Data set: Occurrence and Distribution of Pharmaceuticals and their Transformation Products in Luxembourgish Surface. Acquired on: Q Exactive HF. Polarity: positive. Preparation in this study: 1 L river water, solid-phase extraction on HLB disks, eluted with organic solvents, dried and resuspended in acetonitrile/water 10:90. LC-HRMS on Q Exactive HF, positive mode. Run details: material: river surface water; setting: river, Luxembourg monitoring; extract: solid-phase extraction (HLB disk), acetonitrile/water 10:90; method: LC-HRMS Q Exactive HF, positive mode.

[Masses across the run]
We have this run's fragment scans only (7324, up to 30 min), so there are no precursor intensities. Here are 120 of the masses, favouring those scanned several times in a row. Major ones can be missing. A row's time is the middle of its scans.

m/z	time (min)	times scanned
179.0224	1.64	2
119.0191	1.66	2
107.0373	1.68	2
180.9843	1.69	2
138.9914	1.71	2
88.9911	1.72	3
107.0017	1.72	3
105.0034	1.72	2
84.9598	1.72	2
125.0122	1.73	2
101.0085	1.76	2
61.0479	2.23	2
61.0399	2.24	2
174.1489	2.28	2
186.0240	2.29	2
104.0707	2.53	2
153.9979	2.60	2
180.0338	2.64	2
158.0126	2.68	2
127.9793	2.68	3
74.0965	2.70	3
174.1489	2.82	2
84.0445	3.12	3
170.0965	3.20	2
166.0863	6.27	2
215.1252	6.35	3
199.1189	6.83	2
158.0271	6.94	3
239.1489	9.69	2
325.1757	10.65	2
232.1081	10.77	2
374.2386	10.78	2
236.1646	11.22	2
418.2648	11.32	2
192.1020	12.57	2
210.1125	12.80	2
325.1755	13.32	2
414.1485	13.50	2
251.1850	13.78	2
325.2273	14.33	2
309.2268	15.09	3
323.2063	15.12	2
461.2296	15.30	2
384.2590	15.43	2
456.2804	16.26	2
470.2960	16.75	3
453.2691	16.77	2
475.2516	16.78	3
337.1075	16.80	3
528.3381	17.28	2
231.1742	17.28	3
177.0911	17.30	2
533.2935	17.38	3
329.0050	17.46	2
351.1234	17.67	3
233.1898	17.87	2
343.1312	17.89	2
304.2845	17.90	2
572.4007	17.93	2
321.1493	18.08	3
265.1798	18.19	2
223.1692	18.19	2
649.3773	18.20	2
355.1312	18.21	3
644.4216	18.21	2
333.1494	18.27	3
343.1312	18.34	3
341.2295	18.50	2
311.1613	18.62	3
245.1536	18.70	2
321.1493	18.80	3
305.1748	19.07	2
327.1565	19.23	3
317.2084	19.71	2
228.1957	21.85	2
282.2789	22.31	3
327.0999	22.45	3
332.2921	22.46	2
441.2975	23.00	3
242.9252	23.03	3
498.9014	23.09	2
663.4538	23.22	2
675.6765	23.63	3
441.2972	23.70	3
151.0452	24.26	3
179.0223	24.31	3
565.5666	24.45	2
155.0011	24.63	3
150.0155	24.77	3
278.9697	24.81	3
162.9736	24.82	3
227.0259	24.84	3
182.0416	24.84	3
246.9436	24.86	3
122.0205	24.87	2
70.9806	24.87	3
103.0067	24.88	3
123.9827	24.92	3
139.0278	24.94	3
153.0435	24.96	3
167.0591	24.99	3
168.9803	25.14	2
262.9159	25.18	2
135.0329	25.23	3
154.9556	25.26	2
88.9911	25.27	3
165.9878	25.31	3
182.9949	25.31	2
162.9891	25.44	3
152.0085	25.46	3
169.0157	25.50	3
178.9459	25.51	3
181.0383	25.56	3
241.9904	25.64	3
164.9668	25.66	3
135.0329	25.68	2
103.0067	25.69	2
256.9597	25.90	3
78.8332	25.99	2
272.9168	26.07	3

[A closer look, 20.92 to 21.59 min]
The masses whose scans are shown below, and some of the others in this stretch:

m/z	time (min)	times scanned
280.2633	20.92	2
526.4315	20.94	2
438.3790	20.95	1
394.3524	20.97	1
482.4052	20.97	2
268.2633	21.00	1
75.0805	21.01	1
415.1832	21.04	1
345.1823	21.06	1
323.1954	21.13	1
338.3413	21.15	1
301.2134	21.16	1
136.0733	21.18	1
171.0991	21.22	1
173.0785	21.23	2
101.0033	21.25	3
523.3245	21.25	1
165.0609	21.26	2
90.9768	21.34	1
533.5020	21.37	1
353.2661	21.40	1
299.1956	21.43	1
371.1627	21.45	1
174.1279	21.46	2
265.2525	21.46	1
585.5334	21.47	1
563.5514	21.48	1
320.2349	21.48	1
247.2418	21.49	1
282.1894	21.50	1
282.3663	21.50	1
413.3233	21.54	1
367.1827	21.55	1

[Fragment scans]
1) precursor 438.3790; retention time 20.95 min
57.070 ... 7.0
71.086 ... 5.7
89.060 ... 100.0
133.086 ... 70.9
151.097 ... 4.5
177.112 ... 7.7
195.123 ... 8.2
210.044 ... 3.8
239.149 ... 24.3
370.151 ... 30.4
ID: C23H52NO6+; most likely C23H48O6 as [M+NH4]+. No structure assigned. Class: Organooxygen compounds.
Structure candidates for C23H48O6 [M+NH4]+, most likely first:
  2-[2-[2-[2-(2-tridecoxyethoxy)ethoxy]ethoxy]ethoxy]ethanol, CCCCCCCCCCCCCOCCOCCOCCOCCOCCO: 0.13
  CCCCCCCCCCCC(C)OCCOCCOCCOCCOCCO (in silico): 0.08
  CCCCCCCC(CCCCC)OCCOCCOCCOCCOCCO: 0.03
  none of these: 0.76
Peaks:
  239.149 = C10H23O6+
  195.123 = C8H19O5+
  151.097 = C6H15O4+
  71.086 = C5H11+
  57.070 = C4H9+

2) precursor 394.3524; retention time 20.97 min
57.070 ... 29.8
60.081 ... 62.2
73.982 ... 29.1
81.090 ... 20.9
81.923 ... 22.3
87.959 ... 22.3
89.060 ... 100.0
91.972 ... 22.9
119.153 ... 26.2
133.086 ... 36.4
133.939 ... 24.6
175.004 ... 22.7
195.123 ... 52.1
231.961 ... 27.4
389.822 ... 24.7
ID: Ion formula probably C21H48NO5+.
Peaks:
  195.123 = C8H19O5+
  57.070 = C4H9+

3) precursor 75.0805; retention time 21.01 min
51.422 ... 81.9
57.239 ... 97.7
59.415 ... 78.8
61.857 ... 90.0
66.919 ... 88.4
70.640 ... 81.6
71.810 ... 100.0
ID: Composition C4H11O+; not identified further. A better scan would help confirm this.

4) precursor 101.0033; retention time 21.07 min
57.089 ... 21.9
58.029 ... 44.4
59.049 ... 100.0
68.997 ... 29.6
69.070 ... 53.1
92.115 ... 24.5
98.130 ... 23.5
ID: Ion formula probably C2H6NaOS+. This ion alone may not settle the call.

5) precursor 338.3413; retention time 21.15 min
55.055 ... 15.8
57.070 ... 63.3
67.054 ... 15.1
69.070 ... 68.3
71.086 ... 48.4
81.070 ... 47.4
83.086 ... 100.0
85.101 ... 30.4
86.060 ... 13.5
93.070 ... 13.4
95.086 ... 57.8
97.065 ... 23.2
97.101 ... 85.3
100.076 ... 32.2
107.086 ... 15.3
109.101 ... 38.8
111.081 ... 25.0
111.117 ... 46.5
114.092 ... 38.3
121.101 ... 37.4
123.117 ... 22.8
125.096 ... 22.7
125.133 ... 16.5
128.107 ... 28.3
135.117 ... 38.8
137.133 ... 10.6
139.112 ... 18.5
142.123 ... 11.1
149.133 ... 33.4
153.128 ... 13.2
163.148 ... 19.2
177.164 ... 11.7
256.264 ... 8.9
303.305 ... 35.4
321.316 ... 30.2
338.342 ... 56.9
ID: C22H44NO+; most likely C22H43NO as [M+H]+. No structure assigned. Class: Fatty Acyls.
Peaks:
  338.342 = C22H44NO+ (precursor)
  321.316 = C22H41O+
  303.305 = C22H39+
  256.264 = C16H34NO+
  177.164 = C13H21+
  163.148 = C12H19+
  153.128 = C10H17O+
  149.133 = C11H17+
  142.123 = C8H16NO+
  139.112 = C9H15O+
  137.133 = C10H17+
  135.117 = C10H15+
  128.107 = C7H14NO+
  125.133 = C9H17+
  125.096 = C8H13O+
  123.117 = C9H15+
  121.101 = C9H13+
  114.092 = C6H12NO+
  111.117 = C8H15+
  111.081 = C7H11O+
  109.101 = C8H13+
  107.086 = C8H11+
  100.076 = C5H10NO+
  97.101 = C7H13+
  97.065 = C6H9O+
  95.086 = C7H11+
  93.070 = C7H9+
  86.060 = C4H8NO+
  85.101 = C6H13+
  83.086 = C6H11+
  81.070 = C6H9+
  71.086 = C5H11+
  69.070 = C5H9+
  67.054 = C5H7+
  57.070 = C4H9+
  55.055 = C4H7+

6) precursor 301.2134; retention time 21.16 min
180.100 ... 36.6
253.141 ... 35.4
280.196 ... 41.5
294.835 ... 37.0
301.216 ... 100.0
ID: Composition C18H30NaO2+; not identified further. This ion alone may not settle the call.

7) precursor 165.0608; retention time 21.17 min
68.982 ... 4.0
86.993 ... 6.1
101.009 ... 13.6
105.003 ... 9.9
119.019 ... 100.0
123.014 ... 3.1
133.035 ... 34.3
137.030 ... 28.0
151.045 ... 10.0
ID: Likely magnesium adduct ion: MgC4H13O5+.

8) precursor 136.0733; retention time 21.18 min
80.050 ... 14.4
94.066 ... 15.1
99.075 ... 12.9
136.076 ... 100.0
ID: Ion formula probably C6H11NNaO+.
Structure candidates for C6H11NO [M+Na]+, most likely first:
  1-isocyano-2-methoxy-2-methylpropane, [C-]#[N+]CC(C)(C)OC: 0.34
  none of these: 0.66
Peaks:
  94.066 = C6H8N+
  80.050 = C5H6N+

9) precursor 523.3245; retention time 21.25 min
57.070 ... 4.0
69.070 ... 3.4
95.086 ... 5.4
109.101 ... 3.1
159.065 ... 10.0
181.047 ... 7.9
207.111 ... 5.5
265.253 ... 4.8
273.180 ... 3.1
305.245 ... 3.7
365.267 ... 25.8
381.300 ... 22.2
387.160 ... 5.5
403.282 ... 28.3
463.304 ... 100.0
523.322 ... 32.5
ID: C27H48NaO8+; most likely C27H48O8 as [M+Na]+. No structure assigned.
Peaks:
  523.322 = C27H48NaO8+ (precursor)
  463.304 = C25H44NaO6+
  403.282 = C23H40NaO4+
  381.300 = C23H41O4+
  365.267 = C20H38NaO4+
  265.253 = C18H33O+
  181.047 = C7H10NaO4+
  159.065 = C7H11O4+
  95.086 = C7H11+
  57.070 = C4H9+

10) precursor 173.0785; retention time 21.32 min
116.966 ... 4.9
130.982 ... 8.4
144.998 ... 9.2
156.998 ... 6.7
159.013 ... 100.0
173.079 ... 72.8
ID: Ion formula probably C6H14NaO4+. This ion alone may not settle the call.

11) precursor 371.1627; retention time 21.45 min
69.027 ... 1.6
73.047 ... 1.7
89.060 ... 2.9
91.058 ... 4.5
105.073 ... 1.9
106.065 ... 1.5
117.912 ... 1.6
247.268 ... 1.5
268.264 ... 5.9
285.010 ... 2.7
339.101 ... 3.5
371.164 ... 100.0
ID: Fragments with one fitting formula: 106.065 C7H8N+, 89.060 C4H9O2+. Commonly read as 89.060 (polyethylene glycol unit), though other structures fit.

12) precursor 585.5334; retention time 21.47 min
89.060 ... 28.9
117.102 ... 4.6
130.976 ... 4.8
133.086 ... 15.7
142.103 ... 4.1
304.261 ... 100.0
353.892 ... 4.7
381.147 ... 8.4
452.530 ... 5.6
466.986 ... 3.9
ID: Ion formula probably C36H70N2NaO2+.
Peaks:
  304.261 = C18H35NNaO+
  117.102 = C5H13N2O+

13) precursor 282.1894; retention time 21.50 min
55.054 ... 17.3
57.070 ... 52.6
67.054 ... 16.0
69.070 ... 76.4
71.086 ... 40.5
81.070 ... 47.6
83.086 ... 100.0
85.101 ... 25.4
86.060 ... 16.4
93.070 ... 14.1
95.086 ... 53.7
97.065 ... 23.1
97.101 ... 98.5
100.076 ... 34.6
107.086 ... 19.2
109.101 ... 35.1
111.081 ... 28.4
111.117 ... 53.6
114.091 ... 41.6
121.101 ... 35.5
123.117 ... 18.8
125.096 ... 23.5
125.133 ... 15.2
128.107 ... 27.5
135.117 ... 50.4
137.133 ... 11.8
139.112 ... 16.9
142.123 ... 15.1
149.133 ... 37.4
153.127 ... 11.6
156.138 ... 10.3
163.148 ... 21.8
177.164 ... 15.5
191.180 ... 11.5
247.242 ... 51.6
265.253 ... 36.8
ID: Fragments with one fitting formula: 163.148 C12H19+, 156.138 C9H18NO+, 153.127 C10H17O+, 149.133 C11H17+, 142.123 C8H16NO+, 139.112 C9H15O+, 137.133 C10H17+, 135.117 C10H15+, 128.107 C7H14NO+, 125.133 C9H17+, 125.096 C8H13O+, 123.117 C9H15+, 121.101 C9H13+, 114.091 C6H12NO+, 111.117 C8H15+, 111.081 C7H11O+, 109.101 C8H13+, 107.086 C8H11+, 100.076 C5H10NO+, 97.101 C7H13+, 97.065 C6H9O+, 95.086 C7H11+, 93.070 C7H9+, 86.060 C4H8NO+, 85.101 C6H13+, 83.086 C6H11+, 81.070 C6H9+, 71.086 C5H11+, 69.070 C5H9+, 67.054 C5H7+, 57.070 C4H9+, 55.054 C4H7+. Tentative formulas, best first: C16H28NOS+ 0.41.

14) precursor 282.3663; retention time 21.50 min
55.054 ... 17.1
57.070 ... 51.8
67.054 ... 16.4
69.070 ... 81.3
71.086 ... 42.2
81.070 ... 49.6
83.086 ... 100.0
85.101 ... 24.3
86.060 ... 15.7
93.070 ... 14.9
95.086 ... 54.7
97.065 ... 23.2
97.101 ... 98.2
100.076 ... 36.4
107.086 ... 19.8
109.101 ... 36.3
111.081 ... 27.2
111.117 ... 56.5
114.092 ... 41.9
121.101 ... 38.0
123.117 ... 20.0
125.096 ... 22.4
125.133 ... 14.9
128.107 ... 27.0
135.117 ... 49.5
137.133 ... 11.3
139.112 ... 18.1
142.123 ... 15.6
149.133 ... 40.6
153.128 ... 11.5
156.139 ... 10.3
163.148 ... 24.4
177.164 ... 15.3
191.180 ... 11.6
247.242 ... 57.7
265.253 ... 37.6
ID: Fragments with one fitting formula: 81.070 C6H9+, 71.086 C5H11+, 69.070 C5H9+, 67.054 C5H7+, 57.070 C4H9+, 55.054 C4H7+.

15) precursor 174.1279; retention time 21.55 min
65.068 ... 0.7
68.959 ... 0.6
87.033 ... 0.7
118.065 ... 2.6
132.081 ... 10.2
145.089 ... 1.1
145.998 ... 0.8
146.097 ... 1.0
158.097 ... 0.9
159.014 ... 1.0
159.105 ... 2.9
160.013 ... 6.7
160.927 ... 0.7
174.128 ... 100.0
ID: Tentatively 2,2,4-Trimethyl-1,2-dihydroquinoline, CC1=CC(C)(C)Nc2ccccc21 (C12H15N, [M+H]+).
Structure candidates for C12H15N [M+H]+, most likely first:
  2,2,4-Trimethyl-1,2-dihydroquinoline, CC1=CC(C)(C)Nc2ccccc21: 0.67
  none of these: 0.33
Peaks:
  174.128 = C12H16N+ (precursor)
  159.105 = C11H13N+•
  158.097 = C11H12N+
  146.097 = C10H12N+
  145.089 = C10H11N+•
  132.081 = C9H10N+
  118.065 = C8H8N+

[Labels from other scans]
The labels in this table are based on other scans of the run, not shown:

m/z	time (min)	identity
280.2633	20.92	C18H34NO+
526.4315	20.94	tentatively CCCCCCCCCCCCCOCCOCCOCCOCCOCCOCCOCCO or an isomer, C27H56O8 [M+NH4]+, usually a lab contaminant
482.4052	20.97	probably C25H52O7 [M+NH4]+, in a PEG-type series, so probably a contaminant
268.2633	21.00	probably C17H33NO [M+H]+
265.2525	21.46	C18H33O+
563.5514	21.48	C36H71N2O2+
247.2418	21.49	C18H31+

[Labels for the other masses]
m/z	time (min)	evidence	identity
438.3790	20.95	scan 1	probably C23H48O6 [M+NH4]+, in a PEG-type series, so probably a contaminant
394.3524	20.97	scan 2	tentatively C21H48NO5+, in a PEG-type series, so probably a contaminant
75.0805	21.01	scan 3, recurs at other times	probably C4H11O+ (perhaps background, or a peak's tail)
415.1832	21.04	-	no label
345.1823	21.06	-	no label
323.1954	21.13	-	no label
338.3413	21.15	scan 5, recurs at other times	probably C22H43NO [M+H]+ (perhaps background, or a peak's tail)
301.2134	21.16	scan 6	probably C18H30NaO2+
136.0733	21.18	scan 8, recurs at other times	tentatively C6H11NNaO+ (perhaps background, or a peak's tail)
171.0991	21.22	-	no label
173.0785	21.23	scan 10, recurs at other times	tentatively C6H14NaO4+ (perhaps background, or a peak's tail)
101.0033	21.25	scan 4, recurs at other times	tentatively C2H6NaOS+ (perhaps background, or a peak's tail)
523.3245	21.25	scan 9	probably C27H48O8 [M+Na]+
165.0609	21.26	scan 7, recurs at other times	probably a magnesium adduct ion (perhaps background, or a peak's tail)
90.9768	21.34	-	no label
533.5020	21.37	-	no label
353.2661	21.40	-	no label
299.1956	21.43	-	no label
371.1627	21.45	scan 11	no label
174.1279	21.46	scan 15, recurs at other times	tentatively 2,2,4-Trimethyl-1,2-dihydroquinoline, C12H15N [M+H]+, usually a lab contaminant (perhaps background, or a peak's tail)
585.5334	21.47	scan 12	tentatively C36H70N2NaO2+
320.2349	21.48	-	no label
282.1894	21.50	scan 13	no label
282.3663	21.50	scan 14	no label
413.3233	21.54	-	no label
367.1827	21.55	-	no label